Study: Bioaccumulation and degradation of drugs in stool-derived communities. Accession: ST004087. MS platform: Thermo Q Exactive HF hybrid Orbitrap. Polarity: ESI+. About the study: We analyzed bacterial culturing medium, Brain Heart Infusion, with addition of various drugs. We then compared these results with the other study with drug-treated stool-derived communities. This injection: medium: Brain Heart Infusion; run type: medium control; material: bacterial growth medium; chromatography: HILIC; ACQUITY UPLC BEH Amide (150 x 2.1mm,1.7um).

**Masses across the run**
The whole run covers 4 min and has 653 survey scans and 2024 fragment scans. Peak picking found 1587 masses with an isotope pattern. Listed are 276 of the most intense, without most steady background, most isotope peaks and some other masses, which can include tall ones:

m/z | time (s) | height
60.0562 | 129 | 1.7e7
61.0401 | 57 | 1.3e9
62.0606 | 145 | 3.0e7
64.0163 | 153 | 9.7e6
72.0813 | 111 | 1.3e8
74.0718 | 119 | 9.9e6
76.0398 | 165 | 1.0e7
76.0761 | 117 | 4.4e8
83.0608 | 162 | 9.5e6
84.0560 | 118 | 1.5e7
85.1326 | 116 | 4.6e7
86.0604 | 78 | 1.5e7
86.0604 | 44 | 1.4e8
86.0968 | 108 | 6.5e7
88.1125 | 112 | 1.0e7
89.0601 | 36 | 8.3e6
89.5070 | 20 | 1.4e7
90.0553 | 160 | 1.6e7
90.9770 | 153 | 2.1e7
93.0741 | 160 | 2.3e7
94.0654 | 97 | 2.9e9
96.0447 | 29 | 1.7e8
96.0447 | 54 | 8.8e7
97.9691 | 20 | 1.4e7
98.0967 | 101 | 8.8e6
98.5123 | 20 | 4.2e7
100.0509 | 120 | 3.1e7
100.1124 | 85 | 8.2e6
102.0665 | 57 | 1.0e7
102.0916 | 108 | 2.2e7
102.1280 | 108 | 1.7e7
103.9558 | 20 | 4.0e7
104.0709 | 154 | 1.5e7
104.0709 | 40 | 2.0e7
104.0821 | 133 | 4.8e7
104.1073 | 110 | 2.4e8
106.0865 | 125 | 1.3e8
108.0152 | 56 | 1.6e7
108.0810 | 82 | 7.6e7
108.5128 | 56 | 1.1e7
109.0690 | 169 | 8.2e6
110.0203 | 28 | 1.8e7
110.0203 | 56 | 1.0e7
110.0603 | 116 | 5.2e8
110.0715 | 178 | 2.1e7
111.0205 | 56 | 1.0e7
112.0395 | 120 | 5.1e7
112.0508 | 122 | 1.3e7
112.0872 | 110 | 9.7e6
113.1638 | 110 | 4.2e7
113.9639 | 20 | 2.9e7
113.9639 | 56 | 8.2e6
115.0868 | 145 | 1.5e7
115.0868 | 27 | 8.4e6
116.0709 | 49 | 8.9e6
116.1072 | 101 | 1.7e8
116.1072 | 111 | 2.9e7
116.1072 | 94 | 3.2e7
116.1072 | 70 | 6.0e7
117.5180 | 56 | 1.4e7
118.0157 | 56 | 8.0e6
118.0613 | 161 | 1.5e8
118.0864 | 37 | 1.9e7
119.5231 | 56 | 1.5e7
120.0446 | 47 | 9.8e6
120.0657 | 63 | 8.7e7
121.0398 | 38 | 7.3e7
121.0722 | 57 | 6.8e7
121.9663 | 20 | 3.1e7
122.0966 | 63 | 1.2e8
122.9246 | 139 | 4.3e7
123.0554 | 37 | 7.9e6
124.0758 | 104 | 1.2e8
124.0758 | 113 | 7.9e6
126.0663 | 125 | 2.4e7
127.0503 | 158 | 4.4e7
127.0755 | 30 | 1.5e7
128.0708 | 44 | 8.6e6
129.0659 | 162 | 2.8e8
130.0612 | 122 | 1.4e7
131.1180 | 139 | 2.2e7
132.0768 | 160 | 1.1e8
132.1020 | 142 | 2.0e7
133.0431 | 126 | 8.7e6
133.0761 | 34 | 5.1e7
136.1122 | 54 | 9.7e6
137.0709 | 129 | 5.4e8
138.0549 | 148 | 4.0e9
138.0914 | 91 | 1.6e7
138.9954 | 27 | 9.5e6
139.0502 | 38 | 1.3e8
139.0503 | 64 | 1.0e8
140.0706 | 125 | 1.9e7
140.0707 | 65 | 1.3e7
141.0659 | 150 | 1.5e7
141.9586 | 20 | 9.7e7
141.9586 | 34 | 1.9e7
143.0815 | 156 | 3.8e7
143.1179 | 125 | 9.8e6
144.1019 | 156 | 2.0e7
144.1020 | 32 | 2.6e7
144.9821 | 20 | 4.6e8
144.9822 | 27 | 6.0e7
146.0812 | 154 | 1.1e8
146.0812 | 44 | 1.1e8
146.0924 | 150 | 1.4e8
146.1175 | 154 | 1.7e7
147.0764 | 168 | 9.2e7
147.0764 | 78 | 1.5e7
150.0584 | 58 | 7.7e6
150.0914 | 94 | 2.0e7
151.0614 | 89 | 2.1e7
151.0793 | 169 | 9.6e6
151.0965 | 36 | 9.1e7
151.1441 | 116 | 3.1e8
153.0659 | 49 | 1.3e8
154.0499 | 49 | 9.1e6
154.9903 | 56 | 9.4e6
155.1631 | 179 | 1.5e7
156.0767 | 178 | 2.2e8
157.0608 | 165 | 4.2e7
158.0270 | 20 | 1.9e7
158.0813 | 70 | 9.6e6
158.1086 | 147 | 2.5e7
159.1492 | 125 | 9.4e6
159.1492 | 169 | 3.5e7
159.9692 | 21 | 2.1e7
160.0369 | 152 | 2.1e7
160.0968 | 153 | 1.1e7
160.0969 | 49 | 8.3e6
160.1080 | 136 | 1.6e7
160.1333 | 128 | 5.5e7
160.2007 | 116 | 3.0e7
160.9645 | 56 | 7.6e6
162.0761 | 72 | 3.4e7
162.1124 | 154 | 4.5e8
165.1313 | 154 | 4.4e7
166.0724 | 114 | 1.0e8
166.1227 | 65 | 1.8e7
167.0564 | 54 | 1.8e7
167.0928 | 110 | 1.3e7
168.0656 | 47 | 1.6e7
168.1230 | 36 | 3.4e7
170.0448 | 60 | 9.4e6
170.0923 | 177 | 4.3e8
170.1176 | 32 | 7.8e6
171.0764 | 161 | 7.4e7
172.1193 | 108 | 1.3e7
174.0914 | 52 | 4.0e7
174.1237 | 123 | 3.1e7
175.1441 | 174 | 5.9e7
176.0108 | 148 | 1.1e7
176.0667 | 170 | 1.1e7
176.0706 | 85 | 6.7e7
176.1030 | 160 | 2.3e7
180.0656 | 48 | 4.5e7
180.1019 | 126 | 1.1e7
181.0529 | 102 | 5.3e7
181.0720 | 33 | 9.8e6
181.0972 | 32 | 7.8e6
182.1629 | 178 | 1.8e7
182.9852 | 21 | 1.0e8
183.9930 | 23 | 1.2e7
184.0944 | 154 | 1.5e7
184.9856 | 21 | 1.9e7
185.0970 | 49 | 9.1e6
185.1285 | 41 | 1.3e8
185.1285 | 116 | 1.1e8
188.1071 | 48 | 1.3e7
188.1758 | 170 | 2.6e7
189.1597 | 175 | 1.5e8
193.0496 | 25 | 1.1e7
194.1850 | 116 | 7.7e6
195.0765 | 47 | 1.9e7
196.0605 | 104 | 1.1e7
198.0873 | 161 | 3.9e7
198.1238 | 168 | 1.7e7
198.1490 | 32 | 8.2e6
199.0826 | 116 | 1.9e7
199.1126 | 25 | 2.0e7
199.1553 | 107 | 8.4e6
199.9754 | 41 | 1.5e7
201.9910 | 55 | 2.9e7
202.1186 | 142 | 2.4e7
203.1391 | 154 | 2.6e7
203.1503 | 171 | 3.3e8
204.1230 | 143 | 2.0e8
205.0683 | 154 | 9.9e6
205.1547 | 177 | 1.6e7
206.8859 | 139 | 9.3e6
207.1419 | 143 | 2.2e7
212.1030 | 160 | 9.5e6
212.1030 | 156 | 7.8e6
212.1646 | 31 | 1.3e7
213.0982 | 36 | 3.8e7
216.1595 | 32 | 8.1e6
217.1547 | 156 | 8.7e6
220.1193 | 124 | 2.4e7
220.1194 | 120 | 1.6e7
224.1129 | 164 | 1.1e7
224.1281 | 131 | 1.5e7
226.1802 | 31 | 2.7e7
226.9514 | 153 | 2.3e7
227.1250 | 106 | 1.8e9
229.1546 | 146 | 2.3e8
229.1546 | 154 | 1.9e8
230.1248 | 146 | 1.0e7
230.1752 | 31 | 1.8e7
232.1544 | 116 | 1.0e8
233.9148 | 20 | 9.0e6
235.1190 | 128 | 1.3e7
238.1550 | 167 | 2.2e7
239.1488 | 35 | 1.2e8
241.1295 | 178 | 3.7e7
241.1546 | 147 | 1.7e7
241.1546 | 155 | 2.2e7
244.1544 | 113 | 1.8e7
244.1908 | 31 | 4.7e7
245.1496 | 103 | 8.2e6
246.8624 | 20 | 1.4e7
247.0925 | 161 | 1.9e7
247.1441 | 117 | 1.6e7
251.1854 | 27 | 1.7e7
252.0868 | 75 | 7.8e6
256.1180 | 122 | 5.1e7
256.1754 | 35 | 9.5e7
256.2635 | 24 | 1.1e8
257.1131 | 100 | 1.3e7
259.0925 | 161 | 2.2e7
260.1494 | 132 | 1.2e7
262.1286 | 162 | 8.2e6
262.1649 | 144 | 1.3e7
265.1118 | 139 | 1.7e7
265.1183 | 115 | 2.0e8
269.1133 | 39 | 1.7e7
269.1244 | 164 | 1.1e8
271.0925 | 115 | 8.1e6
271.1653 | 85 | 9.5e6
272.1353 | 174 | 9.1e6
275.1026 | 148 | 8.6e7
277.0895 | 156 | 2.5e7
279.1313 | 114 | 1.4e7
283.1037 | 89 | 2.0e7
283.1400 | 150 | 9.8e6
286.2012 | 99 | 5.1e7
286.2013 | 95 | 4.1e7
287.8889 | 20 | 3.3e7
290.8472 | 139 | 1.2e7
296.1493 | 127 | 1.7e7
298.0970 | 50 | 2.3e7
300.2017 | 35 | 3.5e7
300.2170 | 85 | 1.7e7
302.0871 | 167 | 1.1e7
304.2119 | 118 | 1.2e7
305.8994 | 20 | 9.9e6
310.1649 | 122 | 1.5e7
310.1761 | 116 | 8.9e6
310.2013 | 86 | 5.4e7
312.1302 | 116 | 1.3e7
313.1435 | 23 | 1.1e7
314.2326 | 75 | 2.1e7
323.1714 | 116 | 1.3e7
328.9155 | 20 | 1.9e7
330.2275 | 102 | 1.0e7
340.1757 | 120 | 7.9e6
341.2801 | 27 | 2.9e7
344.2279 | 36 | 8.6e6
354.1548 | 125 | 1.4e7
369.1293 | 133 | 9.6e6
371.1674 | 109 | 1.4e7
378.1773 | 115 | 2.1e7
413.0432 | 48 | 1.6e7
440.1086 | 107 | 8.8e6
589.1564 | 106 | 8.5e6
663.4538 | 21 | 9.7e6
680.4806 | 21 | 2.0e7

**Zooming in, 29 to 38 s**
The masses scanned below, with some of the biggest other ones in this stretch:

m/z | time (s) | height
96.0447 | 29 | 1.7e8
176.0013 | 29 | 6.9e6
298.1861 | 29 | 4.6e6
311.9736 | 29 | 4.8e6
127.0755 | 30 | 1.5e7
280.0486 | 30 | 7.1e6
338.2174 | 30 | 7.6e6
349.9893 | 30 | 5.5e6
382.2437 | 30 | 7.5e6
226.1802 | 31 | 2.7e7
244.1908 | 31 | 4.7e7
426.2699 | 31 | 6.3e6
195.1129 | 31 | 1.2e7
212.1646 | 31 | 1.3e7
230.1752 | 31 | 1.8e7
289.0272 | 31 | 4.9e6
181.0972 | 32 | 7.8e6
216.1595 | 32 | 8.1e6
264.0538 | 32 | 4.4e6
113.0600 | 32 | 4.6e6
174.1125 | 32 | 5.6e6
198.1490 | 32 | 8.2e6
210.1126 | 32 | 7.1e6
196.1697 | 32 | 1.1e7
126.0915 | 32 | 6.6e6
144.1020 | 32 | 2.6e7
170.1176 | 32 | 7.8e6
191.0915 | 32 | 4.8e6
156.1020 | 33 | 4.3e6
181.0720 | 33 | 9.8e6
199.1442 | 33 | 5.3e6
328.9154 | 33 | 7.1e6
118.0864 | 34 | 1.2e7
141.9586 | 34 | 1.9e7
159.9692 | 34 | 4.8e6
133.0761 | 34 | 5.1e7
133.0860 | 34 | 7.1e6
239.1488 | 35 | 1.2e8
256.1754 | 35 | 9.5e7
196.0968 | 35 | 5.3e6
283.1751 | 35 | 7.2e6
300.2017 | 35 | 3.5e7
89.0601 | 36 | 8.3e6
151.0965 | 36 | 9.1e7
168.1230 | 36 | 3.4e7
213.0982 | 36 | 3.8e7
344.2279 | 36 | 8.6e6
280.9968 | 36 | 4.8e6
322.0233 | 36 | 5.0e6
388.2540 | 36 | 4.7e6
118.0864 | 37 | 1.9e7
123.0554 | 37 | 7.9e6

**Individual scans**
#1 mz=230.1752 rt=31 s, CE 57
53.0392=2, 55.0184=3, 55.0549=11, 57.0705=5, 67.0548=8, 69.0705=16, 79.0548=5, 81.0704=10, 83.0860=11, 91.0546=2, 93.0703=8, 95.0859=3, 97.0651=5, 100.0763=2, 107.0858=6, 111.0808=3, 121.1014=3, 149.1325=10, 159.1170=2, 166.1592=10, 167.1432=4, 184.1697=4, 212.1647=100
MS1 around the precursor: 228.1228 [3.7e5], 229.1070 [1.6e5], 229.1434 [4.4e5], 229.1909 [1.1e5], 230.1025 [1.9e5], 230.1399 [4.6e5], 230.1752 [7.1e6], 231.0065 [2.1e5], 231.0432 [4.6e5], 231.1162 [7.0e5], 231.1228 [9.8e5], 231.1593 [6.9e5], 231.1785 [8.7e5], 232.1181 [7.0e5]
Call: Likely formula C12H23NO3 ([M+H]+, ion C12H24NO3+). Class: Fatty Acyls.
Peaks: 55.0549 = C4H7+; 57.0705 = C4H9+; 67.0548 = C5H7+; 69.0705 = C5H9+; 79.0548 = C6H7+; 81.0704 = C6H9+; 83.0860 = C6H11+; 93.0703 = C7H9+; 97.0651 = C6H9O+; 107.0858 = C8H11+; 149.1325 = C11H17+; 166.1592 = C11H20N+; 167.1432 = C11H19O+; 184.1697 = C11H22NO+; 212.1647 = C12H22NO2+
Chance of each structure for C12H23NO3 [M+H]+: 0.21 12-amino-12-oxododecanoic acid, NC(=O)CCCCCCCCCCC(=O)O (in silico); 0.79 none of these

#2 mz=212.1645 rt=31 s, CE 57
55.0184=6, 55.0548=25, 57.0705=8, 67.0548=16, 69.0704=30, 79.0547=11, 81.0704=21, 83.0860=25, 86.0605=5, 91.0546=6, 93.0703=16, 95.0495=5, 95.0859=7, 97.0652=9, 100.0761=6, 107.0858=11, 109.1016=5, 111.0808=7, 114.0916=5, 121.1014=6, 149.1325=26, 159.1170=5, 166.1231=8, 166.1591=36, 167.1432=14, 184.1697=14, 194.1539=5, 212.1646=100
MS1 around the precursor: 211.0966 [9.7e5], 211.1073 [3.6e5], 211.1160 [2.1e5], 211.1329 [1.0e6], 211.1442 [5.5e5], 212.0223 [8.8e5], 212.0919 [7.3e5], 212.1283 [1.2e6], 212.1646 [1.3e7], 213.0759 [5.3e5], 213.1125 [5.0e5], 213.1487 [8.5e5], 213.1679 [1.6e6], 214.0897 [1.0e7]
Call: Comes out with scan 1, and together they fit one molecule, C12H23NO3, as [M+H]+ there and [M+H-H2O]+ here. That would make the ion C12H22NO2+.
Peaks: 55.0184 = C3H3O+; 55.0548 = C4H7+; 57.0705 = C4H9+; 67.0548 = C5H7+; 69.0704 = C5H9+; 79.0547 = C6H7+; 81.0704 = C6H9+; 83.0860 = C6H11+; 86.0605 = C4H8NO+; 91.0546 = C7H7+; 93.0703 = C7H9+; 95.0495 = C6H7O+; 95.0859 = C7H11+; 97.0652 = C6H9O+; 100.0761 = C5H10NO+; 107.0858 = C8H11+; 109.1016 = C8H13+; 111.0808 = C7H11O+; 114.0916 = C6H12NO+; 121.1014 = C9H13+; 149.1325 = C11H17+; 159.1170 = C12H15+; 166.1231 = C10H16NO+; 166.1591 = C11H20N+; 167.1432 = C11H19O+; 184.1697 = C11H22NO+; 194.1539 = C12H20NO+; 212.1646 = precursor

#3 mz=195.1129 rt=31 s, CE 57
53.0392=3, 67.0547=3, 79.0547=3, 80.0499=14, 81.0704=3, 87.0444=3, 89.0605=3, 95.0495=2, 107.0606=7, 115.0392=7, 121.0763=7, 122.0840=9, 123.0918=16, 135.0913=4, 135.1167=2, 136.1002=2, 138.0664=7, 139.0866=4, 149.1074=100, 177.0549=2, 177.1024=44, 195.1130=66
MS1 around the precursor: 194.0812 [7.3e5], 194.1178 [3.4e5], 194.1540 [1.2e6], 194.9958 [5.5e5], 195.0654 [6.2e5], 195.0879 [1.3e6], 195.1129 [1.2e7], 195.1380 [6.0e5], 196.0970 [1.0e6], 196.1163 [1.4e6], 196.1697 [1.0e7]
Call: The ion is C10H15N2O2+.
Peaks: 80.0499 = C5H6N+; 107.0606 = C6H7N2+; 121.0763 = C7H9N2+; 123.0918 = C7H11N2+; 139.0866 = C7H11N2O+; 149.1074 = C9H13N2+; 177.1024 = C10H13N2O+; 195.1130 = precursor

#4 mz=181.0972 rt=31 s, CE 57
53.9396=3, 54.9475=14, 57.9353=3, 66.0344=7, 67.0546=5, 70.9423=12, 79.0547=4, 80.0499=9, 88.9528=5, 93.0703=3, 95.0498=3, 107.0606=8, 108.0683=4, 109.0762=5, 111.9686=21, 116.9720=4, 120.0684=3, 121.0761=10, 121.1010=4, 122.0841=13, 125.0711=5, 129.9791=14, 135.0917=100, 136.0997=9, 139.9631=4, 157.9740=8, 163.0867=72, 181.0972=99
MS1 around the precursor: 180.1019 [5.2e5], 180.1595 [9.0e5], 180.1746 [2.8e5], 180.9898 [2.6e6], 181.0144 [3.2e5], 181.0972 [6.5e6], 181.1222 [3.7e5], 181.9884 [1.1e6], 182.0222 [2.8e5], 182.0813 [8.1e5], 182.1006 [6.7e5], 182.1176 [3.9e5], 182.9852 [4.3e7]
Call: The ion is C9H13N2O2+.
Peaks: 66.0344 = C4H4N+; 67.0546 = C5H7+; 80.0499 = C5H6N+; 107.0606 = C6H7N2+; 109.0762 = C6H9N2+; 121.0761 = C7H9N2+; 122.0841 = C7H10N2+•; 125.0711 = C6H9N2O+; 135.0917 = C8H11N2+; 163.0867 = C9H11N2O+; 181.0972 = precursor

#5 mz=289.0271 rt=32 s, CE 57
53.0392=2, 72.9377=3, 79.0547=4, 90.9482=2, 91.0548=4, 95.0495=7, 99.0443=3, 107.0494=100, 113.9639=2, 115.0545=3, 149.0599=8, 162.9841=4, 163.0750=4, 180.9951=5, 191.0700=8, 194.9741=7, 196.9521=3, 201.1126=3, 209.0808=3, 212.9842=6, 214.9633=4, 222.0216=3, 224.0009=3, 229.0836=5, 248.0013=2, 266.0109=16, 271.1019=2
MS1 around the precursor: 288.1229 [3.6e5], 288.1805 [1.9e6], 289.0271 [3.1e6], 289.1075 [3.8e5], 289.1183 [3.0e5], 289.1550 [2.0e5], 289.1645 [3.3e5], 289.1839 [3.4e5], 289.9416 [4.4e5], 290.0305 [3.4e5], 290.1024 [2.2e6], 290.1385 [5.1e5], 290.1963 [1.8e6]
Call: By mass alone: 107.0494 C7H7O+.

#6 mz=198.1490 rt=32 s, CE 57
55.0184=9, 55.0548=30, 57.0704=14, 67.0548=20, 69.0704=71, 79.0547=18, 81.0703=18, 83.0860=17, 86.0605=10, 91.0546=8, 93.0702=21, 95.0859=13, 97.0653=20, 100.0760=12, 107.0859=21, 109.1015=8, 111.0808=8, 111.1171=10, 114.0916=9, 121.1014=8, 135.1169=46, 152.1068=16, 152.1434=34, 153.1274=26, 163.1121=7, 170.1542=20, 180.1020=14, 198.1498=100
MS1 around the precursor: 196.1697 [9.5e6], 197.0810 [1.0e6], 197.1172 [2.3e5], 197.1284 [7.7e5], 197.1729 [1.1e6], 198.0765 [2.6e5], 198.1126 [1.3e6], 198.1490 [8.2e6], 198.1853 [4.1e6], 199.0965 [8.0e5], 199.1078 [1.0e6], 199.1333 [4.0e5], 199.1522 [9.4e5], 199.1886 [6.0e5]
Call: The ion is C11H20NO2+.
Peaks: 55.0184 = C3H3O+; 55.0548 = C4H7+; 57.0704 = C4H9+; 67.0548 = C5H7+; 69.0704 = C5H9+; 79.0547 = C6H7+; 81.0703 = C6H9+; 83.0860 = C6H11+; 86.0605 = C4H8NO+; 91.0546 = C7H7+; 93.0702 = C7H9+; 95.0859 = C7H11+; 97.0653 = C6H9O+; 100.0760 = C5H10NO+; 107.0859 = C8H11+; 109.1015 = C8H13+; 111.0808 = C7H11O+; 111.1171 = C8H15+; 114.0916 = C6H12NO+; 121.1014 = C9H13+; 135.1169 = C10H15+; 152.1068 = C9H14NO+; 152.1434 = C10H18N+; 153.1274 = C10H17O+; 163.1121 = C11H15O+; 170.1542 = C10H20NO+; 198.1498 = precursor

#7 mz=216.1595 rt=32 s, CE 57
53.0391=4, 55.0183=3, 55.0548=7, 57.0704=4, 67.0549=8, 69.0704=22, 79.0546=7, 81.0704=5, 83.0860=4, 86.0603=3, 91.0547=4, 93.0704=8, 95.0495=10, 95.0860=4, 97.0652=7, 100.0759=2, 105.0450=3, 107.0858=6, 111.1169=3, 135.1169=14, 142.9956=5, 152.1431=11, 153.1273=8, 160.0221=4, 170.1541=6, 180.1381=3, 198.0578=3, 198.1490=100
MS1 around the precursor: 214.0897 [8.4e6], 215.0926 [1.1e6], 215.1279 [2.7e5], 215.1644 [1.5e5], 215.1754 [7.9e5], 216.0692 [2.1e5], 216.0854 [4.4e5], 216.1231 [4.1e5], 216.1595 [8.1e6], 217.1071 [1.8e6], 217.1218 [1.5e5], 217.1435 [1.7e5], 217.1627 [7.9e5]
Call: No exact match. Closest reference: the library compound, CCCC(C)CC(CN)CC(=O)O ([M+H]+ 188.1645), shifted by +27.9949 (+CO). Formula C11H21NO3, [M+H]+. The scaffold is a hypothesis.
Peaks: 55.0183 = C3H3O+; 55.0548 = C4H7+; 57.0704 = C4H9+; 67.0549 = C5H7+; 69.0704 = C5H9+; 79.0546 = C6H7+; 81.0704 = C6H9+; 83.0860 = C6H11+; 93.0704 = C7H9+; 95.0495 = C6H7O+; 95.0860 = C7H11+; 97.0652 = C6H9O+; 100.0759 = C5H10NO+; 107.0858 = C8H11+; 111.1169 = C8H15+; 135.1169 = C10H15+; 152.1431 = C10H18N+; 153.1273 = C10H17O+; 170.1541 = C10H20NO+; 180.1381 = C11H18NO+; 198.1490 = C11H20NO2+

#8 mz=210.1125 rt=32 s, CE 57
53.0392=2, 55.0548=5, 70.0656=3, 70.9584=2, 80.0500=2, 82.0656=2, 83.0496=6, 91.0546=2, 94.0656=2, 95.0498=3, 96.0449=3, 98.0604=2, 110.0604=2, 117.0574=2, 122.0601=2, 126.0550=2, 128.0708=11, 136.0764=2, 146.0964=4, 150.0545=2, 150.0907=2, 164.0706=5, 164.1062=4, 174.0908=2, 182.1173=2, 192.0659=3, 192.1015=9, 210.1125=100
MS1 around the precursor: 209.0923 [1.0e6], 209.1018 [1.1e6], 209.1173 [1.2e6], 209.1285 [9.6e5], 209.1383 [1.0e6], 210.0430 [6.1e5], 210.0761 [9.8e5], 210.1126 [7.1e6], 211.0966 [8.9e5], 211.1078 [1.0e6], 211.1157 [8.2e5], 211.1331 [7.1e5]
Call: Ion formula probably C11H16NO3+.
Peaks: 53.0392 = C4H5+; 55.0548 = C4H7+; 70.0656 = C4H8N+; 80.0500 = C5H6N+; 82.0656 = C5H8N+; 83.0496 = C5H7O+; 91.0546 = C7H7+; 94.0656 = C6H8N+; 95.0498 = C6H7O+; 96.0449 = C5H6NO+; 98.0604 = C5H8NO+; 110.0604 = C6H8NO+; 117.0574 = C8H7N+•; 122.0601 = C7H8NO+; 126.0550 = C6H8NO2+; 128.0708 = C6H10NO2+; 136.0764 = C8H10NO+; 146.0964 = C10H12N+; 150.0545 = C8H8NO2+; 164.0706 = C9H10NO2+; 182.1173 = C10H16NO2+; 192.1015 = C11H14NO2+; 210.1125 = precursor

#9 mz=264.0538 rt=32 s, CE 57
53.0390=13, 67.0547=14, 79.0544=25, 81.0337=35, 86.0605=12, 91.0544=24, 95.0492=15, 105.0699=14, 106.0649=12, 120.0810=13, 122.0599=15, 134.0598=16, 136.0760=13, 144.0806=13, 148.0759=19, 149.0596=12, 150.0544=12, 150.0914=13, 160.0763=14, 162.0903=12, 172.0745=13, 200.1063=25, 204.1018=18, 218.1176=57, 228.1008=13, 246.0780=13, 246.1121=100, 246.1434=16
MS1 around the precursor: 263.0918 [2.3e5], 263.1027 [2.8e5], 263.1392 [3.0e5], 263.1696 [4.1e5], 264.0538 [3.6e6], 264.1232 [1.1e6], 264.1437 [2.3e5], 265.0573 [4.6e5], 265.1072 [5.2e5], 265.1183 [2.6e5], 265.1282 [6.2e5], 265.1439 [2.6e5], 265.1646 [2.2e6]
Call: By mass alone: 136.0760 C8H10NO+, 122.0599 C7H8NO+, 120.0810 C8H10N+, 105.0699 C8H9+, 95.0492 C6H7O+, 91.0544 C7H7+, 86.0605 C4H8NO+, 81.0337 C5H5O+, 79.0544 C6H7+, 67.0547 C5H7+, 53.0390 C4H5+. Possible markers: 91.0544 (benzyl or tropylium).

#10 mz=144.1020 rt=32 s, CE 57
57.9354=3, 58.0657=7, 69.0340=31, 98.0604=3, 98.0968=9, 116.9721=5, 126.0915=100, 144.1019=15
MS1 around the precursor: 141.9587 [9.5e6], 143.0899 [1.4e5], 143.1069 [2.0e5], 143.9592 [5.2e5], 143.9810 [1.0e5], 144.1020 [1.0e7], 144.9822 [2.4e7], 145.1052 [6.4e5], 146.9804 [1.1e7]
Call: The ion is C7H14NO2+.
Peaks: 58.0657 = C3H8N+; 69.0340 = C4H5O+; 98.0968 = C6H12N+; 126.0915 = C7H12NO+; 144.1019 = precursor

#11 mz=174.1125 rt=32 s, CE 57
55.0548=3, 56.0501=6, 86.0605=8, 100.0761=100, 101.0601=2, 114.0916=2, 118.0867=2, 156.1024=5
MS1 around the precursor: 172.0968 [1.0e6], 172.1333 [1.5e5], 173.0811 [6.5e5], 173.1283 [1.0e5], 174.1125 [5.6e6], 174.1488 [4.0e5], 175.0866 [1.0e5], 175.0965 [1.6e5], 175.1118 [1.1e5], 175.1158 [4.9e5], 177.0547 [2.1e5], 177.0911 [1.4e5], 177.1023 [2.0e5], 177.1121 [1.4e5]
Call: Likely formula C8H15NO3 ([M+H]+, ion C8H16NO3+).
Peaks: 56.0501 = C3H6N+; 86.0605 = C4H8NO+; 100.0761 = C5H10NO+; 156.1024 = C8H14NO2+

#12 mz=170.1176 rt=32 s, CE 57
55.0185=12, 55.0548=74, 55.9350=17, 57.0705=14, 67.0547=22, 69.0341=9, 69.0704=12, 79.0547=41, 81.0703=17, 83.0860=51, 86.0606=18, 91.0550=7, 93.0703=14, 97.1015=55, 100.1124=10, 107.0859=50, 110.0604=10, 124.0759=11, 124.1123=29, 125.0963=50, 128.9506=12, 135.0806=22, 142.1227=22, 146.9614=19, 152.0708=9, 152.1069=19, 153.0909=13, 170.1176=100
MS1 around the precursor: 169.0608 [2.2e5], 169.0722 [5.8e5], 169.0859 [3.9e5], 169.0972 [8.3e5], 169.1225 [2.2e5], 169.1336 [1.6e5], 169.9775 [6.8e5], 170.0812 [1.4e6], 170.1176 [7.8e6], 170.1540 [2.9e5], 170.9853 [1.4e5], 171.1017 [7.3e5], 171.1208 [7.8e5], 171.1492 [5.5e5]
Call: The ion is C9H16NO2+.
Peaks: 55.0185 = C3H3O+; 55.0548 = C4H7+; 57.0705 = C4H9+; 67.0547 = C5H7+; 69.0341 = C4H5O+; 69.0704 = C5H9+; 79.0547 = C6H7+; 81.0703 = C6H9+; 83.0860 = C6H11+; 86.0606 = C4H8NO+; 91.0550 = C7H7+; 93.0703 = C7H9+; 97.1015 = C7H13+; 100.1124 = C6H14N+; 107.0859 = C8H11+; 110.0604 = C6H8NO+; 124.0759 = C7H10NO+; 124.1123 = C8H14N+; 125.0963 = C8H13O+; 135.0806 = C9H11O+; 142.1227 = C8H16NO+; 152.1069 = C9H14NO+; 153.0909 = C9H13O2+; 170.1176 = precursor

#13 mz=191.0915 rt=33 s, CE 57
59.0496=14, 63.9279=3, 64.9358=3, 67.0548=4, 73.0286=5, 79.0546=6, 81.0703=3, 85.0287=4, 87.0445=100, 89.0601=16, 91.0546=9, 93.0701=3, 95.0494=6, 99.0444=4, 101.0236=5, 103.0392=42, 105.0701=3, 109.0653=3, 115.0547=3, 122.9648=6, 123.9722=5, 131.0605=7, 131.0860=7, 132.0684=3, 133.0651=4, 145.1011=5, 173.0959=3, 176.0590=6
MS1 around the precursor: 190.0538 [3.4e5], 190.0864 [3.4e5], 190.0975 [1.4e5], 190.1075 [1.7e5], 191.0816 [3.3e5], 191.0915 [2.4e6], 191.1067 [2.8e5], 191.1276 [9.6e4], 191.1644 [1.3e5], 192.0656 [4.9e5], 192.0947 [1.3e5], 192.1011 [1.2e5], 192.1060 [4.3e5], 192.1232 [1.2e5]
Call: The ion is C8H15O5+.
Peaks: 59.0496 = C3H7O+; 73.0286 = C3H5O2+; 79.0546 = C6H7+; 85.0287 = C4H5O2+; 87.0445 = C4H7O2+; 89.0601 = C4H9O2+; 91.0546 = C7H7+; 95.0494 = C6H7O+; 99.0444 = C5H7O2+; 101.0236 = C4H5O3+; 103.0392 = C4H7O3+

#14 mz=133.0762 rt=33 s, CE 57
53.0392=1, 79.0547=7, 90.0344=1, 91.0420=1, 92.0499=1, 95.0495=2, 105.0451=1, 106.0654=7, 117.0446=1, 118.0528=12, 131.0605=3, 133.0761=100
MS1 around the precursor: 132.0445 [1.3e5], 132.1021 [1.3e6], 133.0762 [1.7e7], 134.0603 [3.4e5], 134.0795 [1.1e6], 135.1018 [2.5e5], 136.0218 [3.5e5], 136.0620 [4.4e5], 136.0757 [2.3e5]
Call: [M+H]+ of C8H8N2, probably 5-Methylbenzimidazole, Cc1ccc2nc[nH]c2c1.
Peaks: 53.0392 = C4H5+; 79.0547 = C6H7+; 90.0344 = C6H4N+; 92.0499 = C6H6N+; 105.0451 = C6H5N2+; 106.0654 = C7H8N+; 117.0446 = C7H5N2+; 118.0528 = C7H6N2+•; 133.0761 = precursor
Chance of each structure for C8H8N2 [M+H]+: 0.71 5-Methylbenzimidazole, Cc1ccc2nc[nH]c2c1; 0.08 4-methyl-1H-benzimidazole, Cc1cccc2[nH]cnc12; 0.21 none of these

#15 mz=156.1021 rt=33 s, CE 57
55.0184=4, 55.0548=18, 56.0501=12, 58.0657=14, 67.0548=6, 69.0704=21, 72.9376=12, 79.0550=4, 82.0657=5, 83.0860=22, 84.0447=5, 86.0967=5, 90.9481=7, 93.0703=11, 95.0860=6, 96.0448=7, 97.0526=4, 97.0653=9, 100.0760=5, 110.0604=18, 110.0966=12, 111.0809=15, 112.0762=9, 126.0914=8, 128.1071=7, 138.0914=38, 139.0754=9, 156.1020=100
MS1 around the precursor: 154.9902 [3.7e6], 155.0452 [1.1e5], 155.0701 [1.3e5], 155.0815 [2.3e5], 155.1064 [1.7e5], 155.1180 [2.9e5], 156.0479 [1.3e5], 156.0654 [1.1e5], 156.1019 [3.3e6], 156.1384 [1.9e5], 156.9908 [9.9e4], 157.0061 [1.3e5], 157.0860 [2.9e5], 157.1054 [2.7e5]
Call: Likely formula C8H13NO2 ([M+H]+, ion C8H14NO2+).
Peaks: 55.0184 = C3H3O+; 55.0548 = C4H7+; 56.0501 = C3H6N+; 58.0657 = C3H8N+; 67.0548 = C5H7+; 69.0704 = C5H9+; 79.0550 = C6H7+; 82.0657 = C5H8N+; 83.0860 = C6H11+; 84.0447 = C4H6NO+; 86.0967 = C5H12N+; 93.0703 = C7H9+; 95.0860 = C7H11+; 96.0448 = C5H6NO+; 97.0653 = C6H9O+; 100.0760 = C5H10NO+; 110.0604 = C6H8NO+; 110.0966 = C7H12N+; 111.0809 = C7H11O+; 112.0762 = C6H10NO+; 126.0914 = C7H12NO+; 128.1071 = C7H14NO+; 138.0914 = C8H12NO+; 139.0754 = C8H11O2+; 156.1020 = precursor

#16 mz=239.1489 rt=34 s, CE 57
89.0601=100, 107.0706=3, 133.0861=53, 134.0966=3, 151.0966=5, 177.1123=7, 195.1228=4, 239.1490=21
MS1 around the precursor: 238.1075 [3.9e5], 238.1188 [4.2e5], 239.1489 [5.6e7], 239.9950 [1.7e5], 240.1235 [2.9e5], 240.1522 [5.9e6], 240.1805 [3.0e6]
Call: The ion is C10H23O6+. Class: Organooxygen compounds.
Peaks: 89.0601 = C4H9O2+; 133.0861 = C6H13O3+; 151.0966 = C6H15O4+; 177.1123 = C8H17O4+; 195.1228 = C8H19O5+; 239.1490 = precursor

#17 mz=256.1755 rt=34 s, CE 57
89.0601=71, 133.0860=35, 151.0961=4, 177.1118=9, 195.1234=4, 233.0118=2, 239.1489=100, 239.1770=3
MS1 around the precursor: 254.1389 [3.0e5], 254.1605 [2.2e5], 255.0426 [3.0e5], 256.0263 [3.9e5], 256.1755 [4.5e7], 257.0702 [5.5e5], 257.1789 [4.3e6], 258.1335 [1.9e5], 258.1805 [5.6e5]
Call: pentaethylene glycol, OCCOCCOCCOCCOCCO; C10H22O6, [M+NH4]+. No standard was run. Class: Organooxygen compounds.
Peaks: 89.0601 = C4H9O2+ (piece *CCOCCO); 133.0860 = C6H13O3+ (piece *CCOCCOCCO); 177.1118 = C8H17O4+ (piece *CCOCCOCCOCCO); 239.1489 = C10H23O6+
Chance of each structure for C10H22O6 [M+NH4]+: 0.91 pentaethylene glycol, OCCOCCOCCOCCOCCO; 0.09 none of these

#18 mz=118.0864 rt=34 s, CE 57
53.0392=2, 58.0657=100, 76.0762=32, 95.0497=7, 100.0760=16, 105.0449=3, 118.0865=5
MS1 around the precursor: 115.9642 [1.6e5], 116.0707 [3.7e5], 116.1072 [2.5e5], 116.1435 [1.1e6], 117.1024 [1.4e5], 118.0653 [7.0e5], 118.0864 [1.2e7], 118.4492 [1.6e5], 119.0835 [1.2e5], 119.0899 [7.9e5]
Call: The ion is C5H12NO2+. Class: Carboxylic acids and derivatives.
Peaks: 58.0657 = C3H8N+; 76.0762 = C3H10NO+; 100.0760 = C5H10NO+; 118.0865 = precursor

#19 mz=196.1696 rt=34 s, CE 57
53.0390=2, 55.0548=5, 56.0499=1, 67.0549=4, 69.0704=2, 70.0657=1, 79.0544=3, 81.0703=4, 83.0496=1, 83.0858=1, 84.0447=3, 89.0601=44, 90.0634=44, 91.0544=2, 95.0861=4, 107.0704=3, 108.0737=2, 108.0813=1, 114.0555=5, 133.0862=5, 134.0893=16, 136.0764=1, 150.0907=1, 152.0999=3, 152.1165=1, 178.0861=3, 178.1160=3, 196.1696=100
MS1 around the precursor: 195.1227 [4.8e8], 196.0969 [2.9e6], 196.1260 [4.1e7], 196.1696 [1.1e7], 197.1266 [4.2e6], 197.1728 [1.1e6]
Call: Ion formula probably C12H22NO+. The spectrum may be mixed.

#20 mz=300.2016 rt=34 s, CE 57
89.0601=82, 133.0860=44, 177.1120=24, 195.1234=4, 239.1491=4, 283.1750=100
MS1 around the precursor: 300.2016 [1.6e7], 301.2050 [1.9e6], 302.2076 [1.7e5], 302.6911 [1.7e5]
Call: Hexaethylene glycol, OCCOCCOCCOCCOCCOCCO; C12H26O7, [M+NH4]+. No standard was run. Class: Organooxygen compounds.
Peaks: 89.0601 = C4H9O2+ (piece *CCOCCO); 133.0860 = C6H13O3+ (piece *CCOCCOCCO); 195.1234 = C8H19O5+ (piece *OCCOCCOCCOCCO); 239.1491 = C10H23O6+ (piece *OCCOCCOCCOCCOCCO); 283.1750 = C12H27O7+
Chance of each structure for C12H26O7 [M+NH4]+: 0.94 Hexaethylene glycol, OCCOCCOCCOCCOCCOCCO; 0.06 none of these

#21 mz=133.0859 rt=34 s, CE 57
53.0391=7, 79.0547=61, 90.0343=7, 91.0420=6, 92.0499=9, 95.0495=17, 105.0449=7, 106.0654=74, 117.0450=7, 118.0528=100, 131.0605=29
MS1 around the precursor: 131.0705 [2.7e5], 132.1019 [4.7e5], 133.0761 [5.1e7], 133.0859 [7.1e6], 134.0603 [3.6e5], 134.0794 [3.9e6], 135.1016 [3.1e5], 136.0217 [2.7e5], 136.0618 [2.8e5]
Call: Comes out with scan 17, whose fragments include this mass, so it may be a piece formed before the scan. Without that clue: Mass differences fit 3 H2O to 79.0547. The spectrum may be mixed.

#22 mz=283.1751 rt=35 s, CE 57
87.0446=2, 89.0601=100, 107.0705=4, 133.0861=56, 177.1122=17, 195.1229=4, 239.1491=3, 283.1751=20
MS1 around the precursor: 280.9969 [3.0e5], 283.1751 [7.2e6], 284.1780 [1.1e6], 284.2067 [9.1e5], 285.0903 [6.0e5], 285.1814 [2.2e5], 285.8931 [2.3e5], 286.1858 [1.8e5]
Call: Comes out with scan 20, and the two masses fit one molecule, C12H26O7, as [M+NH4]+ there and [M+H]+ here. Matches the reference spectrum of Hexaethylene glycol. Formula C12H26O7, ion [M+H]+, structure OCCOCCOCCOCCOCCOCCO. Class: Organooxygen compounds.
Peaks: 87.0446 = C4H7O2+; 89.0601 = C4H9O2+ (piece *CCOCCO); 133.0861 = C6H13O3+ (piece *CCOCCOCCO); 177.1122 = C8H17O4+ (piece *CCOCCOCCOCCO); 195.1229 = C8H19O5+ (piece *OCCOCCOCCOCCO); 239.1491 = C10H23O6+; 283.1751 = precursor

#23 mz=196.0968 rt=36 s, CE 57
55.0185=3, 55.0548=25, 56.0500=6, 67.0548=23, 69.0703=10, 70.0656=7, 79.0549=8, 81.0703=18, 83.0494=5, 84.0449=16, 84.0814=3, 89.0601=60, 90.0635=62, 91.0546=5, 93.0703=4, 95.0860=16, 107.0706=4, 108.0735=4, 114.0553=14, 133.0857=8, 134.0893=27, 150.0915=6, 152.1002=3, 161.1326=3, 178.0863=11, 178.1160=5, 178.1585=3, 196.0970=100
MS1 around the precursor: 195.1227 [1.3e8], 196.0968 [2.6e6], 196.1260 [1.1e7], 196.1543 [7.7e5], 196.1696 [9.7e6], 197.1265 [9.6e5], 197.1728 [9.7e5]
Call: Ion formula probably C10H14NO3+. The spectrum may be mixed.
Peaks: 55.0185 = C3H3O+; 55.0548 = C4H7+; 56.0500 = C3H6N+; 67.0548 = C5H7+; 69.0703 = C5H9+; 70.0656 = C4H8N+; 79.0549 = C6H7+; 81.0703 = C6H9+; 83.0494 = C5H7O+; 84.0449 = C4H6NO+; 84.0814 = C5H10N+; 89.0601 = C4H9O2+; 91.0546 = C7H7+; 93.0703 = C7H9+; 95.0860 = C7H11+; 107.0706 = C4H11O3+; 114.0553 = C5H8NO2+; 150.0915 = C9H12NO+; 178.0863 = C10H12NO2+; 196.0970 = precursor

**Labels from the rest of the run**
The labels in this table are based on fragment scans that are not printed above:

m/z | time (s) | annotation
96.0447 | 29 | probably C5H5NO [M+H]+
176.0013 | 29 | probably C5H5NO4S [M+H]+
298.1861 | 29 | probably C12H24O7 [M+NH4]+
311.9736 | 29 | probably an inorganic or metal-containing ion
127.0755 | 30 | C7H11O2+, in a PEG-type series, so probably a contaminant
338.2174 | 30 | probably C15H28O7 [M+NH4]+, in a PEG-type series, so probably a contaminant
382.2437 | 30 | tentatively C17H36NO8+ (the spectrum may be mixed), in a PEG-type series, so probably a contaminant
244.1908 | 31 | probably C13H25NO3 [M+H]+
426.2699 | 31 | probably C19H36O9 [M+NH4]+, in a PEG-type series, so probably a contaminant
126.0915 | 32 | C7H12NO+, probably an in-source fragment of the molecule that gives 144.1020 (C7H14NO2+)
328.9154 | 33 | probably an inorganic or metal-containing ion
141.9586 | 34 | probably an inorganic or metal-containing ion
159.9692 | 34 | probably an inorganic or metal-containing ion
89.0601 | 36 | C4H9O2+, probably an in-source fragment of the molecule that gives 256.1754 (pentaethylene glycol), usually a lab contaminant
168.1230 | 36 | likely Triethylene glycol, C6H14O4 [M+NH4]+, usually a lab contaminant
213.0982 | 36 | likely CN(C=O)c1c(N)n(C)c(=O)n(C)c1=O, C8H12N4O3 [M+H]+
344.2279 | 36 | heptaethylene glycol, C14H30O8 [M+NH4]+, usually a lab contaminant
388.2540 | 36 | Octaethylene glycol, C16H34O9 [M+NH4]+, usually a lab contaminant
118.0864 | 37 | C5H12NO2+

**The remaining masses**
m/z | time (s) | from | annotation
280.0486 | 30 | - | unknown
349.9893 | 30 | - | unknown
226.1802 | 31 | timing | probably [M+H-H2O]+ of the molecule that gives 244.1908 (C13H25NO3)
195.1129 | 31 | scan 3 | C10H15N2O2+
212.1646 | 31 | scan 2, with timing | probably [M+H-H2O]+ of the molecule that gives 230.1752 (C12H23NO3)
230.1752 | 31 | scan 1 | probably C12H23NO3 [M+H]+
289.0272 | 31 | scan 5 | unknown
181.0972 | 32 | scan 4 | C9H13N2O2+
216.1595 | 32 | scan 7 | probably C11H21NO3 [M+H]+
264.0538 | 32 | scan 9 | unknown
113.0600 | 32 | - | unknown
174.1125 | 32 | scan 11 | probably C8H15NO3 [M+H]+
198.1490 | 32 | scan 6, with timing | probably [M+H-H2O]+ of the molecule that gives 216.1595 (C11H21NO3)
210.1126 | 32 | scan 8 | tentatively C11H16NO3+
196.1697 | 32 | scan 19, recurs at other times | tentatively C12H22NO+ (the spectrum may be mixed) (perhaps background, or a peak's tail)
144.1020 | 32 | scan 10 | C7H14NO2+
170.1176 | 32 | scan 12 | C9H16NO2+
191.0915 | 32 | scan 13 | C8H15O5+
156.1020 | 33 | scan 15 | probably C8H13NO2 [M+H]+
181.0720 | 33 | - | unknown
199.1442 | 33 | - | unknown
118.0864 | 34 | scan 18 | C5H12NO2+
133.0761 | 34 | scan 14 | likely 5-Methylbenzimidazole, C8H8N2 [M+H]+
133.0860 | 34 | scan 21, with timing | probably an in-source fragment of the molecule that gives 256.1754 (pentaethylene glycol), usually a lab contaminant
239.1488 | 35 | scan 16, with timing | probably [M+H]+ of the molecule that gives 256.1754 (pentaethylene glycol), usually a lab contaminant
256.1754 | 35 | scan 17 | pentaethylene glycol, C10H22O6 [M+NH4]+, usually a lab contaminant
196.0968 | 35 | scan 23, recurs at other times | tentatively C10H14NO3+ (the spectrum may be mixed) (perhaps background, or a peak's tail)
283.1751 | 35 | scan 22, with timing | probably [M+H]+ of the molecule that gives 300.2017 (Hexaethylene glycol), usually a lab contaminant
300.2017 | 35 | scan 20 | Hexaethylene glycol, C12H26O7 [M+NH4]+, usually a lab contaminant
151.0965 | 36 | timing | probably [M+H]+ of the molecule that gives 168.1230 (likely Triethylene glycol), usually a lab contaminant
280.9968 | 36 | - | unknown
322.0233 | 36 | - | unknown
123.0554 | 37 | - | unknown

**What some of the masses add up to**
- At 31 s, 2 masses probably come from one molecule, C13H25NO3: 244.1908 [M+H]+ and 226.1802 [M+H-H2O]+.
- At 31 s, 2 masses probably come from one molecule, C12H23NO3: 230.1752 [M+H]+ and 212.1646 [M+H-H2O]+.
- At 32 s, 2 masses probably come from one molecule, C11H21NO3: 216.1595 [M+H]+ and 198.1490 [M+H-H2O]+.
- At 35 s, 4 masses probably come from one molecule, pentaethylene glycol (C10H22O6), usually a lab contaminant: 256.1754 [M+NH4]+, 239.1488 [M+H]+, 89.0601 fragment and 133.0860 fragment.
- At 35 s, 2 masses probably come from one molecule, Hexaethylene glycol (C12H26O7), usually a lab contaminant: 300.2017 [M+NH4]+ and 283.1751 [M+H]+.
- At 36 s, 2 masses probably come from one molecule, likely Triethylene glycol (C6H14O4), usually a lab contaminant: 168.1230 [M+NH4]+ and 151.0965 [M+H]+.